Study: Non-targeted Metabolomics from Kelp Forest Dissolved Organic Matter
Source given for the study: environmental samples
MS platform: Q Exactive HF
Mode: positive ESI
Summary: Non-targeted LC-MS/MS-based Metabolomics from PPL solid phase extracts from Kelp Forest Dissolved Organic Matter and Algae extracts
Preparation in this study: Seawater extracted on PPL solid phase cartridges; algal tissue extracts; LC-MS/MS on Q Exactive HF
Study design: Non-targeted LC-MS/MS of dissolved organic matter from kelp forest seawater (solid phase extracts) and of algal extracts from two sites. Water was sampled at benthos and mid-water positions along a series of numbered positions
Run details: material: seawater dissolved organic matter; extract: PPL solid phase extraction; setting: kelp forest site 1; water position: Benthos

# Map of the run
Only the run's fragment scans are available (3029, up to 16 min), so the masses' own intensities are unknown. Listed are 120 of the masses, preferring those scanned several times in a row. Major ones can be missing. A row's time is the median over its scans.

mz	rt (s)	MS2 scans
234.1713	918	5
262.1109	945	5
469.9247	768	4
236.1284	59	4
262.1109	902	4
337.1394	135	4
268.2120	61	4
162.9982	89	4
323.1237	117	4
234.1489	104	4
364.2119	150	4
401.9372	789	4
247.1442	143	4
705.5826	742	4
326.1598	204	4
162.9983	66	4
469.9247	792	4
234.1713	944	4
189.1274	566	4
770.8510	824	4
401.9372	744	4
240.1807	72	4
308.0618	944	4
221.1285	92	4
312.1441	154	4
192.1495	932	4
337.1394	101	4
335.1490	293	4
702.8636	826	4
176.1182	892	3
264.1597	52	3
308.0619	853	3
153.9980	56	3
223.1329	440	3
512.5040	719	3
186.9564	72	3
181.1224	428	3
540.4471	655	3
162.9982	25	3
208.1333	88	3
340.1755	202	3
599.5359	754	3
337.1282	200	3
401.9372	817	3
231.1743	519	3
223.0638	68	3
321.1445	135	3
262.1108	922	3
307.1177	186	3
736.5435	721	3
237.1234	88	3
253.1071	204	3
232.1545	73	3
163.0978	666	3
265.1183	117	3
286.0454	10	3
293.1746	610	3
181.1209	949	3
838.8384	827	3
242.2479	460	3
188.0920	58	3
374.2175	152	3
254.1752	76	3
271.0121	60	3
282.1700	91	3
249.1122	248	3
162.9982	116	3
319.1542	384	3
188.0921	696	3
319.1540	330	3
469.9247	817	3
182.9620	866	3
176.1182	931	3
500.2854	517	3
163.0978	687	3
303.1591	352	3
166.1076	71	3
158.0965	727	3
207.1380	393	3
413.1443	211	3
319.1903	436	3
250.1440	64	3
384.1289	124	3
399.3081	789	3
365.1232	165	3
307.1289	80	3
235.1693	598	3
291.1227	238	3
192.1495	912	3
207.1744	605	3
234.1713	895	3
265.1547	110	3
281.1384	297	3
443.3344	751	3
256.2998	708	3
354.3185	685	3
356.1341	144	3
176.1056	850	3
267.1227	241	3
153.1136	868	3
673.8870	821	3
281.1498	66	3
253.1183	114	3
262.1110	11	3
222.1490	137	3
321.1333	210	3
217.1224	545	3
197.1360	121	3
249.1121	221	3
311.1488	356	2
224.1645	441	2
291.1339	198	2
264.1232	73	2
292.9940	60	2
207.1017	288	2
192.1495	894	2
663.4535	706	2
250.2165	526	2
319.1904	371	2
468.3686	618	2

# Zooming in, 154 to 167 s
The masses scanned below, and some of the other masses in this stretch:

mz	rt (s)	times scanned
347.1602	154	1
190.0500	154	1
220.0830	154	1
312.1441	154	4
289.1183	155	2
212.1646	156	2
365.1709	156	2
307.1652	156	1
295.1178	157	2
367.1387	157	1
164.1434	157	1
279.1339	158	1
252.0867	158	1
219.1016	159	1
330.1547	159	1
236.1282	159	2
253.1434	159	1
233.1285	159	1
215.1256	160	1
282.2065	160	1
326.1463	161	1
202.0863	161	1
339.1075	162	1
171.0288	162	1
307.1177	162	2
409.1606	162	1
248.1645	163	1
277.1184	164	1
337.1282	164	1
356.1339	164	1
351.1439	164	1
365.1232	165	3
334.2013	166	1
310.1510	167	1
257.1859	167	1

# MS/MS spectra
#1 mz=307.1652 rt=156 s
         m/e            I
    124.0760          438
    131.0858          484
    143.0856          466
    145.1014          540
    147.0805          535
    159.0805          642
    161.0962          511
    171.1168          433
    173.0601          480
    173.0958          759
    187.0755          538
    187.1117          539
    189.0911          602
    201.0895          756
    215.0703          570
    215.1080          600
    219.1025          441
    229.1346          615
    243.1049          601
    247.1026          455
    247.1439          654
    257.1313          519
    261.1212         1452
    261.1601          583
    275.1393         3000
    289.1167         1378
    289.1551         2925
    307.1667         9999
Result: Best ion formula, uncertain: C16H23N2O4+. Estimated probability 0.75.
Peak assignments:
- 124.0760 C7H10NO+
- 131.0858 C10H11+
- 143.0856 C11H11+
- 145.1014 C11H13+
- 147.0805 C10H11O+
- 159.0805 C11H11O+
- 161.0962 C11H13O+
- 171.1168 C13H15+
- 173.0601 C11H9O2+
- 173.0958 C12H13O+
- 187.0755 C12H11O2+
- 187.1117 C13H15O+
- 189.0911 C12H13O2+
- 215.0703 C13H11O3+
- 215.1080 C14H15O2+ (loss of C2H8N2O2)
- 219.1025 C13H15O3+ (loss of C3H8N2O)
- 229.1346 C14H17N2O+ (loss of C2H6O3)
- 247.1439 C14H19N2O2+ (loss of C2H4O2)
- 261.1601 C15H21N2O2+ (loss of CH2O2)
- 275.1393 C15H19N2O3+ (loss of CH4O)
- 289.1551 C16H21N2O3+ (loss of H2O)
- 307.1667 C16H23N2O4+ precursor

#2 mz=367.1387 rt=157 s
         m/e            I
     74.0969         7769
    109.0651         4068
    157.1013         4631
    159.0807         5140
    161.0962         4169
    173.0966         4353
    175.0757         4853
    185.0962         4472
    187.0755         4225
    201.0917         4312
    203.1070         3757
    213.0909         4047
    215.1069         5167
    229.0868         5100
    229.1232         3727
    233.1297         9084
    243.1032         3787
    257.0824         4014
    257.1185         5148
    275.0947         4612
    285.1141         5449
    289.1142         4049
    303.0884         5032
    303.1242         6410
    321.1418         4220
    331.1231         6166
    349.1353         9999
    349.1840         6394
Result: Ion C18H23O8+, likely [M+H]+ of C18H22O8; structure open. Estimated probability 0.92.
Peak assignments:
- 109.0651 C7H9O+
- 157.1013 C12H13+
- 159.0807 C11H11O+
- 161.0962 C11H13O+
- 173.0966 C12H13O+
- 175.0757 C11H11O2+
- 185.0962 C13H13O+
- 187.0755 C12H11O2+
- 201.0917 C13H13O2+
- 203.1070 C13H15O2+
- 213.0909 C14H13O2+
- 215.1069 C14H15O2+
- 229.0868 C14H13O3+
- 229.1232 C15H17O2+
- 257.0824 C15H13O4+
- 257.1185 C16H17O3+
- 303.1242 C17H19O5+ (loss of CH2O2 + H2O)

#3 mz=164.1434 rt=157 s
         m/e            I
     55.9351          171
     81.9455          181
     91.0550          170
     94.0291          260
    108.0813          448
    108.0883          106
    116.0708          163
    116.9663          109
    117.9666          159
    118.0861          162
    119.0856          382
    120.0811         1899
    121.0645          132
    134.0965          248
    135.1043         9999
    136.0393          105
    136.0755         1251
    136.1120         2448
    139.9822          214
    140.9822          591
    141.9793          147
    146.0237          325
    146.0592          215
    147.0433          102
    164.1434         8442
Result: Ion C11H18N+, likely [M+H]+ of C11H17N; structure open. Estimated probability 0.94.
Structure candidates for C11H17N [M+H]+, most likely first:
- N,N-diethyl-3-methylaniline, CCN(CC)c1cccc(C)c1 (0.48)
- N,N-diethyl-4-methylaniline, CCN(CC)c1ccc(C)cc1 (0.04)
- none of these (0.48)
Peak assignments:
- 108.0813 C7H10N+ (loss of C4H8)
- 120.0811 C8H10N+ (loss of C3H8)
- 135.1043 C9H13N+•
- 136.1120 C9H14N+ (loss of C2H4)
- 164.1434 C11H18N+ precursor

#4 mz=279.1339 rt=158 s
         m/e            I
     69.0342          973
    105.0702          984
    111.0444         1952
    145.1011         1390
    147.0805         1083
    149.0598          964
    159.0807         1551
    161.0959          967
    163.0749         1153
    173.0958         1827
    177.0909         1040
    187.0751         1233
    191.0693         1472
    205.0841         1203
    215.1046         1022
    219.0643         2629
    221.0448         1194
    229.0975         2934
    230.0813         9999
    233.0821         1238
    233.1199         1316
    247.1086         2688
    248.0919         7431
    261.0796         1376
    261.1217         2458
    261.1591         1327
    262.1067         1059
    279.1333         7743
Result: Best ion formula, uncertain: C14H19N2O4+. Estimated probability 0.79.
Peak assignments:
- 69.0342 C4H5O+
- 105.0702 C8H9+
- 111.0444 C6H7O2+
- 145.1011 C11H13+
- 147.0805 C10H11O+
- 149.0598 C9H9O2+
- 159.0807 C11H11O+
- 161.0959 C11H13O+
- 163.0749 C10H11O2+
- 173.0958 C12H13O+
- 177.0909 C11H13O2+
- 187.0751 C12H11O2+ (loss of C2H8N2O2)
- 229.0975 C13H13N2O2+
- 230.0813 C13H12NO3+
- 233.0821 C13H13O4+ (loss of CH6N2)
- 247.1086 C13H15N2O3+ (loss of CH4O)
- 248.0919 C13H14NO4+ (loss of CH5N)
- 279.1333 C14H19N2O4+ precursor

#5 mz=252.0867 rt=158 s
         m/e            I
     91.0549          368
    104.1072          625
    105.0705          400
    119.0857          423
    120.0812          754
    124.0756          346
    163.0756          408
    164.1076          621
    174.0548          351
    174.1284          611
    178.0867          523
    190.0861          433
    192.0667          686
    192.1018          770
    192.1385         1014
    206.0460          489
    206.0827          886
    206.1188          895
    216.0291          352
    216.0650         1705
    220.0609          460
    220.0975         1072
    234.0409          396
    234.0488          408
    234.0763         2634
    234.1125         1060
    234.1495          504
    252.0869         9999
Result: Ion C12H14NO5+, likely [M+H]+ of C12H13NO5; structure open. Estimated probability 0.73.
Peak assignments:
- 91.0549 C7H7+
- 105.0705 C8H9+
- 119.0857 C9H11+
- 120.0812 C8H10N+
- 124.0756 C7H10NO+
- 163.0756 C10H11O2+ (loss of C2H3NO3)
- 164.1076 C10H14NO+ (loss of C2O4)
- 174.0548 C10H8NO2+ (loss of C2H6O3)
- 178.0867 C10H12NO2+ (loss of C2H2O3)
- 190.0861 C11H12NO2+ (loss of CH2O3)
- 192.0667 C10H10NO3+ (loss of C2H4O2)
- 206.0460 C10H8NO4+ (loss of C2H6O)
- 220.0609 C11H10NO4+ (loss of CH4O)
- 234.0763 C12H12NO4+ (loss of H2O)
- 252.0869 C12H14NO5+ precursor

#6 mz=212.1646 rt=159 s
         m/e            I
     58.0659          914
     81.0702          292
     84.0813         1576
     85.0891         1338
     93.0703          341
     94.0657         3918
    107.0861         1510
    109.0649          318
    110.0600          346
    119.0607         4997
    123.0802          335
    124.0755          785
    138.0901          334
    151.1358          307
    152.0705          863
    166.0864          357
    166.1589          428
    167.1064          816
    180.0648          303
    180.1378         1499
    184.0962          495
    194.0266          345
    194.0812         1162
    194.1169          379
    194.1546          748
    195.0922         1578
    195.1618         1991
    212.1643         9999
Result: The ion is C12H22NO2+. Estimated probability 0.98.
Peak assignments:
- 58.0659 C3H8N+
- 81.0702 C6H9+
- 84.0813 C5H10N+
- 93.0703 C7H9+
- 94.0657 C6H8N+
- 107.0861 C8H11+
- 109.0649 C7H9O+
- 110.0600 C6H8NO+
- 123.0802 C8H11O+ (loss of C4H11NO)
- 124.0755 C7H10NO+ (loss of C5H12O)
- 166.1589 C11H20N+ (loss of CH2O2)
- 167.1064 C10H15O2+ (loss of C2H7N)
- 180.1378 C11H18NO+ (loss of CH4O)
- 194.1546 C12H20NO+ (loss of H2O)
- 212.1643 C12H22NO2+ precursor

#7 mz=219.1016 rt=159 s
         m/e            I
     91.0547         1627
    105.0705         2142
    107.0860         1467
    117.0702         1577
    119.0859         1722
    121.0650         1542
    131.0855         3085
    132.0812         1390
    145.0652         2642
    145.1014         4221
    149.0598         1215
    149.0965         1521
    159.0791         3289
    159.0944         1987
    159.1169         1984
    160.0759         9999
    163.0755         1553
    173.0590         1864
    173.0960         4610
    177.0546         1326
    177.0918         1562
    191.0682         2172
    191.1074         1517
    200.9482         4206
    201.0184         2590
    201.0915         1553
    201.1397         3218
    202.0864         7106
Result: Best ion formula, uncertain: C13H15O3+.

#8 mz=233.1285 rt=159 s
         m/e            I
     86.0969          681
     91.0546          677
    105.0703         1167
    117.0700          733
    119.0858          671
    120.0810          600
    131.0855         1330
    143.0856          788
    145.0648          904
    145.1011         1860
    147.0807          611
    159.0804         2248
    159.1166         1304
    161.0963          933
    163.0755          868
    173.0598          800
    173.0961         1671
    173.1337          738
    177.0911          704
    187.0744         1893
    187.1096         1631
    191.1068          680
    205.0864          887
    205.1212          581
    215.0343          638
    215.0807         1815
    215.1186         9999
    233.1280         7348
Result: Precursor ion composition C13H17N2O2+; no structure assigned.
Peak assignments:
- 86.0969 C5H12N+
- 91.0546 C7H7+
- 105.0703 C8H9+
- 117.0700 C9H9+
- 119.0858 C9H11+
- 120.0810 C8H10N+
- 131.0855 C10H11+
- 143.0856 C11H11+ (loss of C2H6N2O2)
- 145.0648 C10H9O+ (loss of C3H8N2O)
- 145.1011 C11H13+ (loss of C2H4N2O2)
- 147.0807 C10H11O+ (loss of C3H6N2O)
- 159.0804 C11H11O+ (loss of C2H6N2O)
- 159.1166 C12H15+ (loss of CH2N2O2)
- 161.0963 C11H13O+ (loss of C2H4N2O)
- 163.0755 C10H11O2+ (loss of C3H6N2)
- 173.0598 C11H9O2+ (loss of C2H8N2)
- 173.0961 C12H13O+ (loss of CH4N2O)
- 177.0911 C11H13O2+ (loss of C2H4N2)
- 191.1068 C12H15O2+ (loss of CH2N2)
- 215.1186 C13H15N2O+ (loss of H2O)
- 233.1280 C13H17N2O2+ precursor

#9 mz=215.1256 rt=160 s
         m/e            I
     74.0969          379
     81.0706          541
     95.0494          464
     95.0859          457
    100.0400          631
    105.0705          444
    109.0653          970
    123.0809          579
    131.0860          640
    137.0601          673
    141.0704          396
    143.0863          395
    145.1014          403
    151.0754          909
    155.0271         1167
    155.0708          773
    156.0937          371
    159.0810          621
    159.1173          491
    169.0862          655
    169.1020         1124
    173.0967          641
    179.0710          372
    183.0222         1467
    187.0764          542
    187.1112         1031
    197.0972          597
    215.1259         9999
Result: Best ion formula, uncertain: C9H20NaO4+. Another ion of the same compound would help confirm this.

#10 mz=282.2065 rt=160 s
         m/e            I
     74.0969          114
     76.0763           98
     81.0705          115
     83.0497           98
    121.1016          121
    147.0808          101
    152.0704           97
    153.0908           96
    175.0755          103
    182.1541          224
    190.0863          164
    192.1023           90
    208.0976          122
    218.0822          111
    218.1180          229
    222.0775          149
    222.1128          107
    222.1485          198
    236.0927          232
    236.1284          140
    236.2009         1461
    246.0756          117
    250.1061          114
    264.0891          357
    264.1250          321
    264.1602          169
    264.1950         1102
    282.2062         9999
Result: The ion is C16H28NO3+. A better scan would help confirm this.

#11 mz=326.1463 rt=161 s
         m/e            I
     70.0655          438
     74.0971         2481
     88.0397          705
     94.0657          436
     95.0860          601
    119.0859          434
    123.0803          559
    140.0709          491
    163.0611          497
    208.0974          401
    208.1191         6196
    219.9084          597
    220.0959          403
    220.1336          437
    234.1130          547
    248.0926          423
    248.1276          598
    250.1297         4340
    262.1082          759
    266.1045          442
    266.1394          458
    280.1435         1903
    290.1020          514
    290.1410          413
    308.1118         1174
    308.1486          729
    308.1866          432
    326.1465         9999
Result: By mass alone: 140.0709 C7H10NO2+, 123.0803 C8H11O+, 119.0859 C9H11+, 95.0860 C7H11+, 94.0657 C6H8N+, 88.0397 C3H6NO2+, 74.0971 C4H12N+, 70.0655 C4H8N+.

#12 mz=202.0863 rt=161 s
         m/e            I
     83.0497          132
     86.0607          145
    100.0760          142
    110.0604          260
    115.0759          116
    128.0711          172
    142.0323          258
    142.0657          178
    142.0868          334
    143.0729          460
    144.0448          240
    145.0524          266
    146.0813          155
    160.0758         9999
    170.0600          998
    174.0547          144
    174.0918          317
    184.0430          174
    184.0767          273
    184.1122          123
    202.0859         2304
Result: The ion is C12H12NO2+. Estimated probability 1.00.
Peak assignments:
- 160.0758 C10H10NO+ (loss of C2H2O)
- 170.0600 C11H8NO+ (loss of CH4O)
- 202.0859 C12H12NO2+ precursor

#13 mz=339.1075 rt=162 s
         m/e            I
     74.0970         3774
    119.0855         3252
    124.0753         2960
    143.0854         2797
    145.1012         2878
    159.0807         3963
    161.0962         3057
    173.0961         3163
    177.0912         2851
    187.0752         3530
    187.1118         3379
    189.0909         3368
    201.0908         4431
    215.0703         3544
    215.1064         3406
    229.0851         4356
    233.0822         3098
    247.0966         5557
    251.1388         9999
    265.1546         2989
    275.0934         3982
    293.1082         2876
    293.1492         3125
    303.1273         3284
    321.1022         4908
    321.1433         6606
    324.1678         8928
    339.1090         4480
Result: Ion C16H19O8+, likely [M+H]+ of C16H18O8; structure open. Estimated probability 0.80.
Peak assignments:
- 119.0855 C9H11+
- 143.0854 C11H11+
- 145.1012 C11H13+
- 159.0807 C11H11O+
- 161.0962 C11H13O+
- 173.0961 C12H13O+
- 177.0912 C11H13O2+
- 187.0752 C12H11O2+
- 187.1118 C13H15O+
- 189.0909 C12H13O2+
- 201.0908 C13H13O2+
- 215.0703 C13H11O3+
- 215.1064 C14H15O2+
- 233.0822 C13H13O4+
- 247.0966 C14H15O4+ (loss of C2H4O4)
- 339.1090 C16H19O8+ precursor

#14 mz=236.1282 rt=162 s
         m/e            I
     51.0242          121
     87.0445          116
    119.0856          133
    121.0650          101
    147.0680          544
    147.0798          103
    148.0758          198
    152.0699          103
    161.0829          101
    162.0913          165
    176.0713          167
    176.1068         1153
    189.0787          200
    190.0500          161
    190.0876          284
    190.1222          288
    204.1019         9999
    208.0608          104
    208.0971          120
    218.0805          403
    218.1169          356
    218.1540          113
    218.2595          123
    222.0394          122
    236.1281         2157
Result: Ion C13H18NO3+, likely [M+H]+ of C13H17NO3; structure open. Estimated probability 0.88.
Peak assignments:
- 176.1068 C11H14NO+ (loss of C2H4O2)
- 204.1019 C12H14NO2+ (loss of CH4O)
- 236.1281 C13H18NO3+ precursor

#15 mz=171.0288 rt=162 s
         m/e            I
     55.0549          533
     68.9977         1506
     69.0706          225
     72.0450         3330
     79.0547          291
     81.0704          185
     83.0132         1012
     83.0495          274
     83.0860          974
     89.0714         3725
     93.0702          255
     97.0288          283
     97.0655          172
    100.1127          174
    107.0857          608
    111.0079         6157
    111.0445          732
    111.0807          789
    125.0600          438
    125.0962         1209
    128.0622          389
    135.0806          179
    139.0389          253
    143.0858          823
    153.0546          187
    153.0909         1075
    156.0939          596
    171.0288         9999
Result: Ion C7H7O5+, likely [M+H]+ of C7H6O5; structure open.

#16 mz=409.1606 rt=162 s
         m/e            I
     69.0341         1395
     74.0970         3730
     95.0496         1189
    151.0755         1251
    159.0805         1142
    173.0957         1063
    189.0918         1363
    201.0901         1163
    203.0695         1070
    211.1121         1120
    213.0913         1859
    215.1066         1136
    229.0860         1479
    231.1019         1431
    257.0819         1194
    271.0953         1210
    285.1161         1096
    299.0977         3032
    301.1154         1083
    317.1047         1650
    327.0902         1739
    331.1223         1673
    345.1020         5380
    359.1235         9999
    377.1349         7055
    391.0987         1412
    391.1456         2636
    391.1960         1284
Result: Neutral losses: CH4O to 377.1349. By mass alone: 159.0805 C11H11O+, 95.0496 C6H7O+, 74.0970 C4H12N+, 69.0341 C4H5O+.

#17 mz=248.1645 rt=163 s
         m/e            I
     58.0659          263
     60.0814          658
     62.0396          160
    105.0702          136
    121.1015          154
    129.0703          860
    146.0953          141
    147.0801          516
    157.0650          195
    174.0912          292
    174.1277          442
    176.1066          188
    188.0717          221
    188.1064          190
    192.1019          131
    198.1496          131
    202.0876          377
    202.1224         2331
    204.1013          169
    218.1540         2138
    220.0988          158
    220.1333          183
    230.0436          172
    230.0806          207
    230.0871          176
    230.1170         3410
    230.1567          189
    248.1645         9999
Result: The ion is C15H22NO2+. Estimated probability 0.98.
Peak assignments:
- 58.0659 C3H8N+
- 60.0814 C3H10N+
- 105.0702 C8H9+
- 121.1015 C9H13+
- 129.0703 C10H9+
- 147.0801 C10H11O+
- 174.0912 C11H12NO+ (loss of C4H10O)
- 174.1277 C12H16N+ (loss of C3H6O2)
- 176.1066 C11H14NO+ (loss of C4H8O)
- 202.1224 C13H16NO+ (loss of C2H6O)
- 218.1540 C14H20NO+ (loss of CH2O)
- 220.1333 C13H18NO2+ (loss of C2H4)
- 248.1645 C15H22NO2+ precursor

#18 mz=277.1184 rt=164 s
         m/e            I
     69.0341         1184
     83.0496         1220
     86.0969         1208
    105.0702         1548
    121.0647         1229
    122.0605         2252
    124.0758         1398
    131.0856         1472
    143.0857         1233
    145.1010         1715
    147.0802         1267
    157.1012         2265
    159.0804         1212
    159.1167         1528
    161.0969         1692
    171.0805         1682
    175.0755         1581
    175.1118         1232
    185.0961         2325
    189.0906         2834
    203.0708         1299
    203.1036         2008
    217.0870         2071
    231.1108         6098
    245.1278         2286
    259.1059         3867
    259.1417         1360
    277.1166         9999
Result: By mass alone: 171.0805 C12H11O+, 159.1167 C12H15+, 159.0804 C11H11O+, 157.1012 C12H13+, 143.0857 C11H11+, 131.0856 C10H11+, 124.0758 C7H10NO+, 122.0605 C7H8NO+, 121.0647 C8H9O+, 105.0702 C8H9+, 86.0969 C5H12N+, 83.0496 C5H7O+, 69.0341 C4H5O+. Often a marker: 86.0969 (leucine or isoleucine immonium); isomers are possible.

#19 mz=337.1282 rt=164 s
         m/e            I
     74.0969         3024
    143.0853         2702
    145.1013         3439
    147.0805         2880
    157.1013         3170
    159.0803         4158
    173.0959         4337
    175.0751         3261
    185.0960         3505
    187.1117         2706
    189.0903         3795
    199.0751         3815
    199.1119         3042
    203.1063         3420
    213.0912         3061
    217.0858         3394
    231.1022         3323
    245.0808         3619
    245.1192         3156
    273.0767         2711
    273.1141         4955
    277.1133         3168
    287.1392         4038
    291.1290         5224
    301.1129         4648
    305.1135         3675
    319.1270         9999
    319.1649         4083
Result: Neutral losses: C6H10O5 to 175.0751. By mass alone: 157.1013 C12H13+, 147.0805 C10H11O+, 145.1013 C11H13+, 74.0969 C4H12N+.

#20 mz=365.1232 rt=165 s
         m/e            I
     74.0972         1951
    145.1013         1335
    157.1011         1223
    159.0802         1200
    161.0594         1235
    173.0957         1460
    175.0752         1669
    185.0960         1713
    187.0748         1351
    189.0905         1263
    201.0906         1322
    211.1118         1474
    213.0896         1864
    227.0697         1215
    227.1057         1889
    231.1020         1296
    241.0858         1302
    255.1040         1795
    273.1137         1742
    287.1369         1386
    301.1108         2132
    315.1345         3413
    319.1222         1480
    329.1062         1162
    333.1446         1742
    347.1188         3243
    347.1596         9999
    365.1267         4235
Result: Ion C18H21O8+, likely [M+H]+ of C18H20O8; structure open.

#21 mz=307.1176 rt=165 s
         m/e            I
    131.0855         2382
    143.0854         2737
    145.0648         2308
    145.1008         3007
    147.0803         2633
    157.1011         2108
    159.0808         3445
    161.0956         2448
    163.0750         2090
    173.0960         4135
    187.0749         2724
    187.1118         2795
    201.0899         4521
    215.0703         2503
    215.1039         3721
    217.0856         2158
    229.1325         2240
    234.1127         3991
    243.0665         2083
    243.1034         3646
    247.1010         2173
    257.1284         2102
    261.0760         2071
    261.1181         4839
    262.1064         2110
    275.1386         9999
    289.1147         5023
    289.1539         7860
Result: Best ion formula, uncertain: C16H19O6+. A better scan would help confirm this. Estimated probability 0.88.
Peak assignments:
- 131.0855 C10H11+
- 143.0854 C11H11+
- 145.0648 C10H9O+
- 145.1008 C11H13+
- 147.0803 C10H11O+
- 157.1011 C12H13+
- 159.0808 C11H11O+
- 161.0956 C11H13O+
- 163.0750 C10H11O2+
- 173.0960 C12H13O+
- 187.0749 C12H11O2+
- 187.1118 C13H15O+
- 215.0703 C13H11O3+ (loss of C3H8O3)
- 217.0856 C13H13O3+ (loss of C3H6O3)
- 243.0665 C14H11O4+
- 261.0760 C14H13O5+ (loss of C2H6O)

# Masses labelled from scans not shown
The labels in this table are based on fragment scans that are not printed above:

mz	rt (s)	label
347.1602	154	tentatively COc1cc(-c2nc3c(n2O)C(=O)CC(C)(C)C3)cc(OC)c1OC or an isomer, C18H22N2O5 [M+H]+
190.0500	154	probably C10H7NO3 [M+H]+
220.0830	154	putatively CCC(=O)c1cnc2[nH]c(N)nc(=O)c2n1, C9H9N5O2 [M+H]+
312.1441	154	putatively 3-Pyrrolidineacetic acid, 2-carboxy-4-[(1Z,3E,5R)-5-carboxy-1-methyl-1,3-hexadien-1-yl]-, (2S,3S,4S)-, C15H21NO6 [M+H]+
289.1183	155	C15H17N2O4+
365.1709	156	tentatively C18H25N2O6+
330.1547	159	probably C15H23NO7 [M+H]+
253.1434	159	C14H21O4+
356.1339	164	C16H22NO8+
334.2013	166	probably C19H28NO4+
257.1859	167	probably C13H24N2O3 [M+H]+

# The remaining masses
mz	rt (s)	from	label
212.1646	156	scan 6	C12H22NO2+
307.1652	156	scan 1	tentatively C16H23N2O4+
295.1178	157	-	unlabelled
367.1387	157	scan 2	probably C18H22O8 [M+H]+
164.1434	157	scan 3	probably C11H17N [M+H]+
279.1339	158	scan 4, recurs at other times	tentatively C14H19N2O4+ (perhaps background, or a peak's tail)
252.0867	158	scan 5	probably C12H13NO5 [M+H]+
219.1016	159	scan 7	tentatively C13H15O3+
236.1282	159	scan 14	probably C13H17NO3 [M+H]+
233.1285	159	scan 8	C13H17N2O2+
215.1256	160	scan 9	tentatively C9H20NaO4+
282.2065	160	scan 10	probably C16H28NO3+
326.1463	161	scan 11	unlabelled
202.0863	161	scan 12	C12H12NO2+
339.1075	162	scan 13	probably C16H18O8 [M+H]+
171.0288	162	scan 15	probably C7H6O5 [M+H]+
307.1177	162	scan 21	tentatively C16H19O6+
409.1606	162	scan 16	unlabelled
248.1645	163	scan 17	C15H22NO2+
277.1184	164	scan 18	unlabelled
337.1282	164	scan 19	unlabelled
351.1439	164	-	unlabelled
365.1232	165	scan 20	probably C18H20O8 [M+H]+
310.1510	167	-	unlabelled